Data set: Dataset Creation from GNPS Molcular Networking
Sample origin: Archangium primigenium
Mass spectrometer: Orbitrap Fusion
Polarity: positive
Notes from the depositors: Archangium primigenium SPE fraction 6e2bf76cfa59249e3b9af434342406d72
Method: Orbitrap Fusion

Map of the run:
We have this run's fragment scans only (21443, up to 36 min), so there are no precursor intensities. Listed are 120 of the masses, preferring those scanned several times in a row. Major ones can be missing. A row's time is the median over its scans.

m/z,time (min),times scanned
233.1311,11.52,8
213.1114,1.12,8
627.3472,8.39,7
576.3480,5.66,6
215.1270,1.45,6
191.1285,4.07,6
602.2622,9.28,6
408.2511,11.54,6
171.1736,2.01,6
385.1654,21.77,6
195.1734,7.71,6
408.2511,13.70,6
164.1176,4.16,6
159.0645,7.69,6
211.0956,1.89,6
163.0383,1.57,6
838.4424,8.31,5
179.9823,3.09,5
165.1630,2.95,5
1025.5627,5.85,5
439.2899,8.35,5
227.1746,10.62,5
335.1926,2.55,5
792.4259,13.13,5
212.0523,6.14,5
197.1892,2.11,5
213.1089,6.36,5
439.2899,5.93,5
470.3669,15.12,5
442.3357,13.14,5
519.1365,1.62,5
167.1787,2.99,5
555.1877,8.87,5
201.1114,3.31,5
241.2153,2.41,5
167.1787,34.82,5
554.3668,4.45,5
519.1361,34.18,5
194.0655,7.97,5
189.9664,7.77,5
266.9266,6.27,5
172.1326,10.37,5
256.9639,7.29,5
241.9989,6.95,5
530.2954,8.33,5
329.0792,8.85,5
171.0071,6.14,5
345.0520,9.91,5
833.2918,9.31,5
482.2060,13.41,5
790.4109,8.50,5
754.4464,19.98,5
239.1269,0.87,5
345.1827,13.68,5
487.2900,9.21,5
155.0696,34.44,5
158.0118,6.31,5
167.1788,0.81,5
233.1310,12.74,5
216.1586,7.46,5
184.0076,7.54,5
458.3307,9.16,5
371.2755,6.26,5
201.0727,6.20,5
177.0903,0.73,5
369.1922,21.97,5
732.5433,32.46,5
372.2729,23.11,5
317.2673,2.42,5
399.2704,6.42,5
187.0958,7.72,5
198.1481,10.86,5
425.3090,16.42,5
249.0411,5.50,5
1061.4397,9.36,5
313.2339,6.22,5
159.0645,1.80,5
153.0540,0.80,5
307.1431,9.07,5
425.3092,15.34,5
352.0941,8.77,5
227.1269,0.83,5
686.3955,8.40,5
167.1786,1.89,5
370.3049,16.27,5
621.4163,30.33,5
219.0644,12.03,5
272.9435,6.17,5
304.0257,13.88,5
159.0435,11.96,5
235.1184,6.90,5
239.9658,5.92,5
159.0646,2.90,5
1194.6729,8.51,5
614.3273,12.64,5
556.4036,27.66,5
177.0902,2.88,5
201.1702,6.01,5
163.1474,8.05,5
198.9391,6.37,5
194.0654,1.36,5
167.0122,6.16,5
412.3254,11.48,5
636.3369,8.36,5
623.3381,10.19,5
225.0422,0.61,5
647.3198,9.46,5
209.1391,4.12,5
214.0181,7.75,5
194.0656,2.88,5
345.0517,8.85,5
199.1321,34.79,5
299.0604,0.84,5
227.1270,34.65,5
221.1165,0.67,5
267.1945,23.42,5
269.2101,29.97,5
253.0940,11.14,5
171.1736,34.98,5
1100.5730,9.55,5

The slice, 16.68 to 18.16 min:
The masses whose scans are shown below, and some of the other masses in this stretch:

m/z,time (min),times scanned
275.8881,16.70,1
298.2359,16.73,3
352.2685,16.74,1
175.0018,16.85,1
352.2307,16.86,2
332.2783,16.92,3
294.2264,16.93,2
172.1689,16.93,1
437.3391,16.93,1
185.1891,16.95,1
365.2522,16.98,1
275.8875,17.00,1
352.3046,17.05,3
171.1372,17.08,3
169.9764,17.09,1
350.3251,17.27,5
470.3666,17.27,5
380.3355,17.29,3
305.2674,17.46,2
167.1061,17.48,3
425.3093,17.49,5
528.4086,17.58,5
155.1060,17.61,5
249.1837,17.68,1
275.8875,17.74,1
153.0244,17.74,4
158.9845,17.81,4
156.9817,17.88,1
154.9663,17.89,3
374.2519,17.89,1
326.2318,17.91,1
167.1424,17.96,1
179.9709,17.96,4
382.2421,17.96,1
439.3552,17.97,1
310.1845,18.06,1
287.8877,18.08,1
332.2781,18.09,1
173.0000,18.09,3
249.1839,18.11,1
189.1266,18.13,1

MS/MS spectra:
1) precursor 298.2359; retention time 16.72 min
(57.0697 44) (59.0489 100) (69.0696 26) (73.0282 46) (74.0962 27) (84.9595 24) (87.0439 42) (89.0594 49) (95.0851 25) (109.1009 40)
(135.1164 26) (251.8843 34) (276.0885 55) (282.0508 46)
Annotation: Ion formula C17H32NO3+; adduct and structure open.
Assigned peaks: 57.0697: C4H9+; 59.0489: C3H7O+; 69.0696: C5H9+; 73.0282: C3H5O2+; 87.0439: C4H7O2+; 95.0851: C7H11+; 109.1009: C8H13+ (loss of C9H19NO3); 135.1164: C10H15+ (loss of C7H17NO3)

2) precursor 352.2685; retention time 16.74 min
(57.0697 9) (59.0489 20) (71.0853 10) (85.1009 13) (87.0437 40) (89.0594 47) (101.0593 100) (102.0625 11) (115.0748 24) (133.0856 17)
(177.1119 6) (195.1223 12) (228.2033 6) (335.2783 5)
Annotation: C17H38NO6+; most likely C17H34O6 as [M+NH4]+. No structure assigned.
Assigned peaks: 57.0697: C4H9+; 59.0489: C3H7O+; 71.0853: C5H11+; 85.1009: C6H13+; 87.0437: C4H7O2+; 89.0594: C4H9O2+; 101.0593: C5H9O2+; 115.0748: C6H11O2+; 133.0856: C6H13O3+; 177.1119: C8H17O4+ (loss of C9H21NO2); 195.1223: C8H19O5+ (loss of C9H19NO)

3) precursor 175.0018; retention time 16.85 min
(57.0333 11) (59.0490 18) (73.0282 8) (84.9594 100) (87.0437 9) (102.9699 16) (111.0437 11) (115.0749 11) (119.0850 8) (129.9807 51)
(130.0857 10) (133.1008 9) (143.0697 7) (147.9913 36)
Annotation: Reads as calcium adduct ion (CaC3H7N2O4+).

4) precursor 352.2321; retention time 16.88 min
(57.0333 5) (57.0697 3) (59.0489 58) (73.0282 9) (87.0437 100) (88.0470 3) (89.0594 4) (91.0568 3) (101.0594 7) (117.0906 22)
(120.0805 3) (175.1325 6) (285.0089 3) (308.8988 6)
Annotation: C16H34NO7+; most likely C16H30O7 as [M+NH4]+. No structure assigned.
Assigned peaks: 57.0333: C3H5O+; 59.0489: C3H7O+; 73.0282: C3H5O2+; 87.0437: C4H7O2+; 101.0594: C5H9O2+; 117.0906: C6H13O2+; 175.1325: C9H19O3+ (loss of C7H15NO4)

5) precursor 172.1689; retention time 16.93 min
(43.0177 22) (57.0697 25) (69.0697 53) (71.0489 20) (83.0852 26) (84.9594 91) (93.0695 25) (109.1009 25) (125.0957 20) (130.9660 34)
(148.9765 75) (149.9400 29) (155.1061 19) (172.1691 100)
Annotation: Ion formula C10H22NO+; adduct and structure open.

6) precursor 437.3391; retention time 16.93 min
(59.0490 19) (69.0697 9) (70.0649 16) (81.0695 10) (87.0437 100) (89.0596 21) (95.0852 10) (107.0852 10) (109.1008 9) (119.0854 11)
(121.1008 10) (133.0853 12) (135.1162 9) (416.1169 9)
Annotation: Small ions: 135.1162 C10H15+, 133.0853 C6H13O3+, 121.1008 C9H13+, 119.0854 C9H11+, 109.1008 C8H13+, 107.0852 C8H11+, 95.0852 C7H11+, 89.0596 C4H9O2+, 87.0437 C4H7O2+, 81.0695 C6H9+, 70.0649 C4H8N+, 69.0697 C5H9+, 59.0490 C3H7O+. Often a marker: 89.0596 (polyethylene glycol unit), 70.0649 (proline immonium); isomers are possible.

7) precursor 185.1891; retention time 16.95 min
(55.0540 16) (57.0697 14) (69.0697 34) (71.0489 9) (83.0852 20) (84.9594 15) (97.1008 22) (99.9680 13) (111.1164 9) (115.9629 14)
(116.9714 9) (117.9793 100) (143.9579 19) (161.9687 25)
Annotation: C12H25O+; most likely C12H24O as [M+H]+. No structure assigned. Some main peaks are unassigned, so the spectrum may be mixed.

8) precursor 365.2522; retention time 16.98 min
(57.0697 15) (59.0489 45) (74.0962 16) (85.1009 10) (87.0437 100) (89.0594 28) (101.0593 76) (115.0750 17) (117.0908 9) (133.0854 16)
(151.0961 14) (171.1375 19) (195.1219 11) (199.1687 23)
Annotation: Ion formula probably C18H37O7+.
Assigned peaks: 57.0697: C4H9+; 59.0489: C3H7O+; 85.1009: C6H13+; 87.0437: C4H7O2+; 89.0594: C4H9O2+; 101.0593: C5H9O2+; 115.0750: C6H11O2+; 117.0908: C6H13O2+; 133.0854: C6H13O3+; 151.0961: C6H15O4+; 171.1375: C10H19O2+ (loss of C8H18O5); 195.1219: C8H19O5+ (loss of C10H18O2); 199.1687: C12H23O2+ (loss of C6H14O5)

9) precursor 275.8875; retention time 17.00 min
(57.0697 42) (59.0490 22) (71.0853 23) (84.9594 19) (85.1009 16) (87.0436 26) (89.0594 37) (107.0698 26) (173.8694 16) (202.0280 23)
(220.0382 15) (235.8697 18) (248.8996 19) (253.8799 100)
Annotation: Small ions: 71.0853 C5H11+, 59.0490 C3H7O+, 57.0697 C4H9+.

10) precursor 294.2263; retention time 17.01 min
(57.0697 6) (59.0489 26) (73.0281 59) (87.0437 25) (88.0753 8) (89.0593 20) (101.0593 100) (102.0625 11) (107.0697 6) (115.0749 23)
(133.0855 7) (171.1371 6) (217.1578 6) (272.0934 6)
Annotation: C14H32NO5+; most likely C14H28O5 as [M+NH4]+. No structure assigned.
Assigned peaks: 57.0697: C4H9+; 59.0489: C3H7O+; 73.0281: C3H5O2+; 87.0437: C4H7O2+; 89.0593: C4H9O2+; 101.0593: C5H9O2+; 107.0697: C4H11O3+ (loss of C10H21NO2); 115.0749: C6H11O2+; 133.0855: C6H13O3+ (loss of C8H19NO2)

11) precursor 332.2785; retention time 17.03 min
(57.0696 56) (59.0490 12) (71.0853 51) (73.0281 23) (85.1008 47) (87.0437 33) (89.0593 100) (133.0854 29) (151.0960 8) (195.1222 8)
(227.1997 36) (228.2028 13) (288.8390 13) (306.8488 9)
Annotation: Ion formula probably C18H38NO4+. This ion alone may not settle the call.
Assigned peaks: 57.0696: C4H9+; 59.0490: C3H7O+; 71.0853: C5H11+; 73.0281: C3H5O2+; 85.1008: C6H13+; 87.0437: C4H7O2+; 151.0960: C6H15O4+ (loss of C12H23N); 227.1997: C14H27O2+ (loss of C4H11NO2)

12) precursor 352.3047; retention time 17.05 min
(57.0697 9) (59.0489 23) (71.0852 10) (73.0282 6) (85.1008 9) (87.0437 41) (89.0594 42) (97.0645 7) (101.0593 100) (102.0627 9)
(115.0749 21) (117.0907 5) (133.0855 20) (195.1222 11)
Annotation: Tentatively 2-[2-[2-(2-decoxyethoxy)ethoxy]ethoxy]ethanol, CCCCCCCCCCOCCOCCOCCOCCO or a related isomer (C18H38O5, [M+NH4]+). Class: Organooxygen compounds.
Assigned peaks: 57.0697: C4H9+; 59.0489: C3H7O+; 71.0852: C5H11+; 73.0282: C3H5O2+; 85.1008: C6H13+; 87.0437: C4H7O2+; 97.0645: C6H9O+; 101.0593: C5H9O2+; 115.0749: C6H11O2+; 117.0907: C6H13O2+; 195.1222: C8H19O5+ (loss of C10H23N)

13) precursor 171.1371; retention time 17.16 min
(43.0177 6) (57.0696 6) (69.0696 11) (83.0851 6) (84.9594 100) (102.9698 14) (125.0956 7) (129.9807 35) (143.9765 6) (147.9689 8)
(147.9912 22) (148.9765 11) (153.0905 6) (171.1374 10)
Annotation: C10H19O2+; most likely C10H18O2 as [M+H]+. No structure assigned. Some main peaks are unassigned, so the spectrum may be mixed.

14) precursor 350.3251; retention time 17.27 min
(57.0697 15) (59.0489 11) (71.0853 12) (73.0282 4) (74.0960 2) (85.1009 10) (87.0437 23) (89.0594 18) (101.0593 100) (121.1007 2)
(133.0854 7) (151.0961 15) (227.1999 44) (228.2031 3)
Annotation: C19H44NO4+; most likely C19H40O4 as [M+NH4]+. No structure assigned. Class: Organooxygen compounds.
Assigned peaks: 57.0697: C4H9+; 59.0489: C3H7O+; 71.0853: C5H11+; 73.0282: C3H5O2+; 85.1009: C6H13+; 87.0437: C4H7O2+; 101.0593: C5H9O2+; 151.0961: C6H15O4+ (loss of C13H29N)
Structure candidates for C19H40O4 [M+NH4]+, most likely first: 2-[2-(2-tridecoxyethoxy)ethoxy]ethanol, CCCCCCCCCCCCCOCCOCCOCCO 0.45; 2-[2-[2-(11-methyldodecoxy)ethoxy]ethoxy]ethanol, CC(C)CCCCCCCCCCOCCOCCOCCO 0.05; other 0.50

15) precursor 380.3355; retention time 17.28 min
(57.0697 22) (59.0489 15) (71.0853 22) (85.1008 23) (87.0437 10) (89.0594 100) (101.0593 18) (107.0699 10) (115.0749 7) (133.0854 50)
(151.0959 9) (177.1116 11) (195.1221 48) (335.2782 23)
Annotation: [M+NH4]+ of C20H42O5; probably 3,6,9,12-Tetraoxatetracosan-1-ol, CCCCCCCCCCCCOCCOCCOCCOCCO or a near isomer. Class: Organooxygen compounds.
Assigned peaks: 57.0697: C4H9+; 59.0489: C3H7O+; 71.0853: C5H11+; 85.1008: C6H13+; 87.0437: C4H7O2+; 101.0593: C5H9O2+; 107.0699: C4H11O3+; 115.0749: C6H11O2+; 151.0959: C6H15O4+; 195.1221: C8H19O5+ (loss of C12H27N); 335.2782: C18H39O5+ (loss of C2H7N)

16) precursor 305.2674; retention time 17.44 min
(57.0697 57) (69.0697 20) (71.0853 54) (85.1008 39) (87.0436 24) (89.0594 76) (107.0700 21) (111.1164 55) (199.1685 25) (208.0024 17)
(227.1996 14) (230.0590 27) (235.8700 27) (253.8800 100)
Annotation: C17H37O4+; most likely C17H36O4 as [M+H]+. No structure assigned. Class: Organooxygen compounds.
Assigned peaks: 57.0697: C4H9+; 69.0697: C5H9+; 71.0853: C5H11+; 85.1008: C6H13+; 87.0436: C4H7O2+; 107.0700: C4H11O3+ (loss of C13H26O); 111.1164: C8H15+; 227.1996: C14H27O2+
Structure candidates for C17H36O4 [M+H]+, most likely first: 2-[2-(2-undecoxyethoxy)ethoxy]ethanol, CCCCCCCCCCCOCCOCCOCCO 0.16; other 0.84

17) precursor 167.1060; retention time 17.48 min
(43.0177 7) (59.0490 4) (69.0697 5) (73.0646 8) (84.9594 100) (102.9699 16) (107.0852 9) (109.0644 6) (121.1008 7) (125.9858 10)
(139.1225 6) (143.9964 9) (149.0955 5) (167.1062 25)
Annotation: C10H15O2+; most likely C10H14O2 as [M+H]+. No structure assigned. Some main peaks are unassigned, so the spectrum may be mixed.

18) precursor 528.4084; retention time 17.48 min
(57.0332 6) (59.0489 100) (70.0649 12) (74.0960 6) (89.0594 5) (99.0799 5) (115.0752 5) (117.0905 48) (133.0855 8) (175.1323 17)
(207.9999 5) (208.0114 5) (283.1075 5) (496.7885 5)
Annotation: C26H58NO9+; most likely C26H54O9 as [M+NH4]+. No structure assigned. Class: Organooxygen compounds.
Assigned peaks: 57.0332: C3H5O+; 59.0489: C3H7O+; 89.0594: C4H9O2+; 99.0799: C6H11O+; 115.0752: C6H11O2+; 117.0905: C6H13O2+; 133.0855: C6H13O3+; 175.1323: C9H19O3+
Structure candidates for C26H54O9 [M+NH4]+, most likely first: CCOC(C)COC(C)COC(C)COC(C)COC(C)COC(C)COC(C)COC(C)CO 0.19; CCOCC(C)OCC(C)OCC(C)OCC(C)OCC(C)OCC(C)OCC(C)OCC(C)O 0.19; other 0.62

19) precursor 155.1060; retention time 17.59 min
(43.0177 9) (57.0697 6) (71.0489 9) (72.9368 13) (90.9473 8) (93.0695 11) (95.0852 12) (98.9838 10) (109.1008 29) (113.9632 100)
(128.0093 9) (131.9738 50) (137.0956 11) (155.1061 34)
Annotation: C9H15O2+; most likely C9H14O2 as [M+H]+. No structure assigned. Some main peaks are unassigned, so the spectrum may be mixed.

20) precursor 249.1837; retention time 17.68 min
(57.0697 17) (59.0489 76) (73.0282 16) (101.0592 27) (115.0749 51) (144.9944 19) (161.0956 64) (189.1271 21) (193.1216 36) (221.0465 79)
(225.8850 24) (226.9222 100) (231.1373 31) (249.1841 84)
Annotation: Ion formula probably C16H25O2+.
Assigned peaks: 57.0697: C4H9+ (loss of C12H16O2); 59.0489: C3H7O+ (loss of C13H18O); 73.0282: C3H5O2+ (loss of C13H20); 101.0592: C5H9O2+ (loss of C11H16); 115.0749: C6H11O2+ (loss of C10H14); 161.0956: C11H13O+ (loss of C5H12O); 189.1271: C13H17O+ (loss of C3H8O); 193.1216: C12H17O2+ (loss of C4H8); 249.1841: C16H25O2+ precursor

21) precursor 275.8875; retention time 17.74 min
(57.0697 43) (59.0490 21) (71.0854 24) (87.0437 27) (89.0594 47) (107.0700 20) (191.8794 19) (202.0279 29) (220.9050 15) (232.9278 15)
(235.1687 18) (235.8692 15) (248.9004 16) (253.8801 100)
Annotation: Small ions: 71.0854 C5H11+, 59.0490 C3H7O+, 57.0697 C4H9+.

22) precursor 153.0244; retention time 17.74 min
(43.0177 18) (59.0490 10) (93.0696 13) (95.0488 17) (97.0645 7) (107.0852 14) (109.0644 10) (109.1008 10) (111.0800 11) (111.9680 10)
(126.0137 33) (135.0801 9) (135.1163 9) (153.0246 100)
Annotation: Losses from the precursor: HCN to 126.0137.

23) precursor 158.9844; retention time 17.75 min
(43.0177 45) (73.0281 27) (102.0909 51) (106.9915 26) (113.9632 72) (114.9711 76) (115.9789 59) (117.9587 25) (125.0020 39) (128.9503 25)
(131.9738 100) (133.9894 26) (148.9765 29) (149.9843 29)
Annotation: Reads as iron adduct ion (FeC3H7N2O2+).

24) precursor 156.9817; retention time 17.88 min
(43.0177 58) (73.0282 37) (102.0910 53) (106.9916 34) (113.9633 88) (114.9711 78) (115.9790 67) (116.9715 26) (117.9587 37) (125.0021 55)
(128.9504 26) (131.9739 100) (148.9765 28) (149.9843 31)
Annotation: Losses from the precursor: C2H4 to 128.9504, C2H2O to 114.9711.

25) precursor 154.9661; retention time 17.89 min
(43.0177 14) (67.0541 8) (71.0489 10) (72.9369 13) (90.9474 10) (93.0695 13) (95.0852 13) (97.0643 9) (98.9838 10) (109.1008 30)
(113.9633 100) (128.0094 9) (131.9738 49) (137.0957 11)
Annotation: Reads as iron adduct ion (FeC4H5NO2+).

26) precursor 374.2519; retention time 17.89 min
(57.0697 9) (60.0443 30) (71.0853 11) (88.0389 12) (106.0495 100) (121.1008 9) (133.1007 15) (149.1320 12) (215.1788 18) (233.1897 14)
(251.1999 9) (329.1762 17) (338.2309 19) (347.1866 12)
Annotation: C19H36NO6+; most likely C19H35NO6 as [M+H]+. No structure assigned.
Assigned peaks: 57.0697: C4H9+; 60.0443: C2H6NO+; 71.0853: C5H11+; 88.0389: C3H6NO2+; 106.0495: C3H8NO3+; 121.1008: C9H13+; 133.1007: C10H13+; 149.1320: C11H17+; 215.1788: C16H23+; 233.1897: C16H25O+; 251.1999: C16H27O2+ (loss of C3H9NO4); 338.2309: C19H32NO4+ (loss of 2 H2O)

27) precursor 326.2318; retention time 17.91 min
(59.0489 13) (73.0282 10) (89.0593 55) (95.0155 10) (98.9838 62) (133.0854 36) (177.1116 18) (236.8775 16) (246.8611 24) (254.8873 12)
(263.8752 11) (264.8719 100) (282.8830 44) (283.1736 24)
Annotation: Ion formula probably C18H32NO4+. Some main peaks are unassigned, so the spectrum may be mixed.

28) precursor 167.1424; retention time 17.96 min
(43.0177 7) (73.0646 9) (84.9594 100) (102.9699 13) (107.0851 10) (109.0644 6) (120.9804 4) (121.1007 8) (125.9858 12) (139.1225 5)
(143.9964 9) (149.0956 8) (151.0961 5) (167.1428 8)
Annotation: Ion formula C11H19O+; adduct and structure open. Some main peaks are unassigned, so the spectrum may be mixed.

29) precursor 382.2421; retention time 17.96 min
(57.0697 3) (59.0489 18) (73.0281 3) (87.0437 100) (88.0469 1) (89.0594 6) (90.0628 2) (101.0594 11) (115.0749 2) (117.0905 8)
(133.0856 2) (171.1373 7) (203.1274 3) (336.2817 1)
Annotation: Formula candidates: C17H36NO8+ 0.75. Top candidate: [M+NH4]+ of C17H32O8. If C17H36NO8+: assigned product ions: 171.1373 C10H19O2+, 117.0905 C6H13O2+, 101.0594 C5H9O2+, 89.0594 C4H9O2+, 87.0437 C4H7O2+, 59.0489 C3H7O+.

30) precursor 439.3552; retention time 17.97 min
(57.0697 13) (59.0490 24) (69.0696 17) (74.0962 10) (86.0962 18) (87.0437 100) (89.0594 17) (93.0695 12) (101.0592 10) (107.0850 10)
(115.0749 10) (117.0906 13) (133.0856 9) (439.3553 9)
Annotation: Small ions: 133.0856 C6H13O3+, 117.0906 C6H13O2+, 115.0749 C6H11O2+, 107.0850 C8H11+, 101.0592 C5H9O2+, 93.0695 C7H9+, 89.0594 C4H9O2+, 87.0437 C4H7O2+, 86.0962 C5H12N+, 74.0962 C4H12N+, 69.0696 C5H9+, 59.0490 C3H7O+, 57.0697 C4H9+. Often a marker: 89.0594 (polyethylene glycol unit), 86.0962 (leucine or isoleucine immonium); isomers are possible.

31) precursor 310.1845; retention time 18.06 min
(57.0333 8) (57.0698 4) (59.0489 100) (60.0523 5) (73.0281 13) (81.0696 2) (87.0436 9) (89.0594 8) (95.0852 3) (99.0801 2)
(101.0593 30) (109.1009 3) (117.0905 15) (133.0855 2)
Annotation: C13H28NO7+; most likely C13H24O7 as [M+NH4]+. No structure assigned.
Assigned peaks: 57.0333: C3H5O+; 59.0489: C3H7O+; 73.0281: C3H5O2+; 87.0436: C4H7O2+; 89.0594: C4H9O2+; 101.0593: C5H9O2+; 117.0905: C6H13O2+ (loss of C7H15NO5)

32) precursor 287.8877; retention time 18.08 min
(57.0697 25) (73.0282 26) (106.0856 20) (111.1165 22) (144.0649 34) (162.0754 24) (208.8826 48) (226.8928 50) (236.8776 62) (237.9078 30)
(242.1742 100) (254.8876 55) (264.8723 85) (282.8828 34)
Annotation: Small ions: 73.0282 C3H5O2+, 57.0697 C4H9+.

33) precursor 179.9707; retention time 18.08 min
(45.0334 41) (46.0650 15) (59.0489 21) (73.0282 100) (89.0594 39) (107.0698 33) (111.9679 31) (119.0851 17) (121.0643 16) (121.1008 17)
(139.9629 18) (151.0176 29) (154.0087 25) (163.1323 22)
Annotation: Unknown.

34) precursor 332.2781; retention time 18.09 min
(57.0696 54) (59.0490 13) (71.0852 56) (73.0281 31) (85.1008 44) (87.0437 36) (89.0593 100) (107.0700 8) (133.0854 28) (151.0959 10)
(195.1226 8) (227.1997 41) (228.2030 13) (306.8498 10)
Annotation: Ion formula C18H38NO4+; adduct and structure open. This ion alone may not settle the call.
Assigned peaks: 57.0696: C4H9+; 59.0490: C3H7O+; 71.0852: C5H11+; 73.0281: C3H5O2+; 85.1008: C6H13+; 87.0437: C4H7O2+; 107.0700: C4H11O3+; 151.0959: C6H15O4+ (loss of C12H23N); 227.1997: C14H27O2+ (loss of C4H11NO2)

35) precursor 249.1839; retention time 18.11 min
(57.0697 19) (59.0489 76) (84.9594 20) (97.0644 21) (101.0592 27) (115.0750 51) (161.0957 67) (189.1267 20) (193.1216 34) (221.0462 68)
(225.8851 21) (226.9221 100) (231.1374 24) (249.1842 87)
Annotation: Ion formula probably C16H25O2+.
Assigned peaks: 57.0697: C4H9+ (loss of C12H16O2); 59.0489: C3H7O+ (loss of C13H18O); 97.0644: C6H9O+ (loss of C10H16O); 101.0592: C5H9O2+ (loss of C11H16); 115.0750: C6H11O2+ (loss of C10H14); 161.0957: C11H13O+ (loss of C5H12O); 189.1267: C13H17O+ (loss of C3H8O); 193.1216: C12H17O2+ (loss of C4H8); 249.1842: C16H25O2+ precursor

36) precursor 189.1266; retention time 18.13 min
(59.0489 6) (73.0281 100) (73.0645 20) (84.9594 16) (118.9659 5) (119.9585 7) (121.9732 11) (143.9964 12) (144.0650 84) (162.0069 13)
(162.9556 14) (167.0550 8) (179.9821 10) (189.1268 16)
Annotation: Ion formula probably C13H17O+. The call may need more than this one scan. Some main peaks are unassigned, so the spectrum may be mixed.

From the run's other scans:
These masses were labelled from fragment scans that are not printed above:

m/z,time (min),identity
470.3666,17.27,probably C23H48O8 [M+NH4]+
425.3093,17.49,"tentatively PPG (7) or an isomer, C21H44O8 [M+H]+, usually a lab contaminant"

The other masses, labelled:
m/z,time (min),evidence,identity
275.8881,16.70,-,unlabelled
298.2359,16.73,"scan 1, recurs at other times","C17H32NO3+ (perhaps background, or a peak's tail)"
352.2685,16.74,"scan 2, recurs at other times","probably C17H34O6 [M+NH4]+ (perhaps background, or a peak's tail)"
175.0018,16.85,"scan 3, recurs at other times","probably a calcium adduct ion (perhaps background, or a peak's tail)"
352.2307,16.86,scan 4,probably C16H30O7 [M+NH4]+
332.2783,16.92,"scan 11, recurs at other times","tentatively C18H38NO4+ (perhaps background, or a peak's tail)"
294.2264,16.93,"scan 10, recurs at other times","probably C14H28O5 [M+NH4]+ (perhaps background, or a peak's tail)"
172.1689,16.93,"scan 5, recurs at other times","probably C10H22NO+ (perhaps background, or a peak's tail)"
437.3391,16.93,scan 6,unlabelled
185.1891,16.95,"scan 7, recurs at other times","probably C12H24O [M+H]+ (the spectrum may be mixed) (perhaps background, or a peak's tail)"
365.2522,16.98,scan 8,tentatively C18H37O7+
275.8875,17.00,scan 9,unlabelled
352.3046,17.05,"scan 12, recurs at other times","tentatively 2-[2-[2-(2-decoxyethoxy)ethoxy]ethoxy]ethanol or an isomer, C18H38O5 [M+NH4]+, usually a lab contaminant (perhaps background, or a peak's tail)"
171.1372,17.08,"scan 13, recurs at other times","probably C10H18O2 [M+H]+ (the spectrum may be mixed) (perhaps background, or a peak's tail)"
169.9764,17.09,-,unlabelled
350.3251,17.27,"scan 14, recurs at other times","probably C19H40O4 [M+NH4]+ (perhaps background, or a peak's tail)"
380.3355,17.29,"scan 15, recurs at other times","likely 3,6,9,12-Tetraoxatetracosan-1-ol or an isomer, C20H42O5 [M+NH4]+, usually a lab contaminant (perhaps background, or a peak's tail)"
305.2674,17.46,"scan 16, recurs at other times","probably C17H36O4 [M+H]+ (perhaps background, or a peak's tail)"
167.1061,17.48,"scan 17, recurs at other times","probably C10H14O2 [M+H]+ (the spectrum may be mixed) (perhaps background, or a peak's tail)"
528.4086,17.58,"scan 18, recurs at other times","probably C26H54O9 [M+NH4]+ (perhaps background, or a peak's tail)"
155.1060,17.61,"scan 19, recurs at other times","probably C9H14O2 [M+H]+ (the spectrum may be mixed) (perhaps background, or a peak's tail)"
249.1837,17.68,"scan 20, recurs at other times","tentatively C16H25O2+ (perhaps background, or a peak's tail)"
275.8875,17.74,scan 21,unlabelled
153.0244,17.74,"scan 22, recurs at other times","unlabelled (perhaps background, or a peak's tail)"
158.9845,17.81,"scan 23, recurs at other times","probably an iron adduct ion (perhaps background, or a peak's tail)"
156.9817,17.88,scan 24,unlabelled
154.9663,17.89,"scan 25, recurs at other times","probably an iron adduct ion (perhaps background, or a peak's tail)"
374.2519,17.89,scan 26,probably C19H35NO6 [M+H]+
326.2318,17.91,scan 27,tentatively C18H32NO4+ (the spectrum may be mixed)
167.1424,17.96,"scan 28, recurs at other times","probably C11H19O+ (the spectrum may be mixed) (perhaps background, or a peak's tail)"
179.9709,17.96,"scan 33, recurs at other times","unlabelled (perhaps background, or a peak's tail)"
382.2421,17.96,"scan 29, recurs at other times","unlabelled (perhaps background, or a peak's tail)"
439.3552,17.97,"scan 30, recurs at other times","unlabelled (perhaps background, or a peak's tail)"
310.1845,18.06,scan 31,probably C13H24O7 [M+NH4]+
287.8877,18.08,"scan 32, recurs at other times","unlabelled (perhaps background, or a peak's tail)"
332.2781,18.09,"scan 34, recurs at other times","probably C18H38NO4+ (perhaps background, or a peak's tail)"
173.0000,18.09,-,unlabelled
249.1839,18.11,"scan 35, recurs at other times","tentatively C16H25O2+ (perhaps background, or a peak's tail)"
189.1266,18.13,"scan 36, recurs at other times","tentatively C13H17O+ (the spectrum may be mixed) (perhaps background, or a peak's tail)"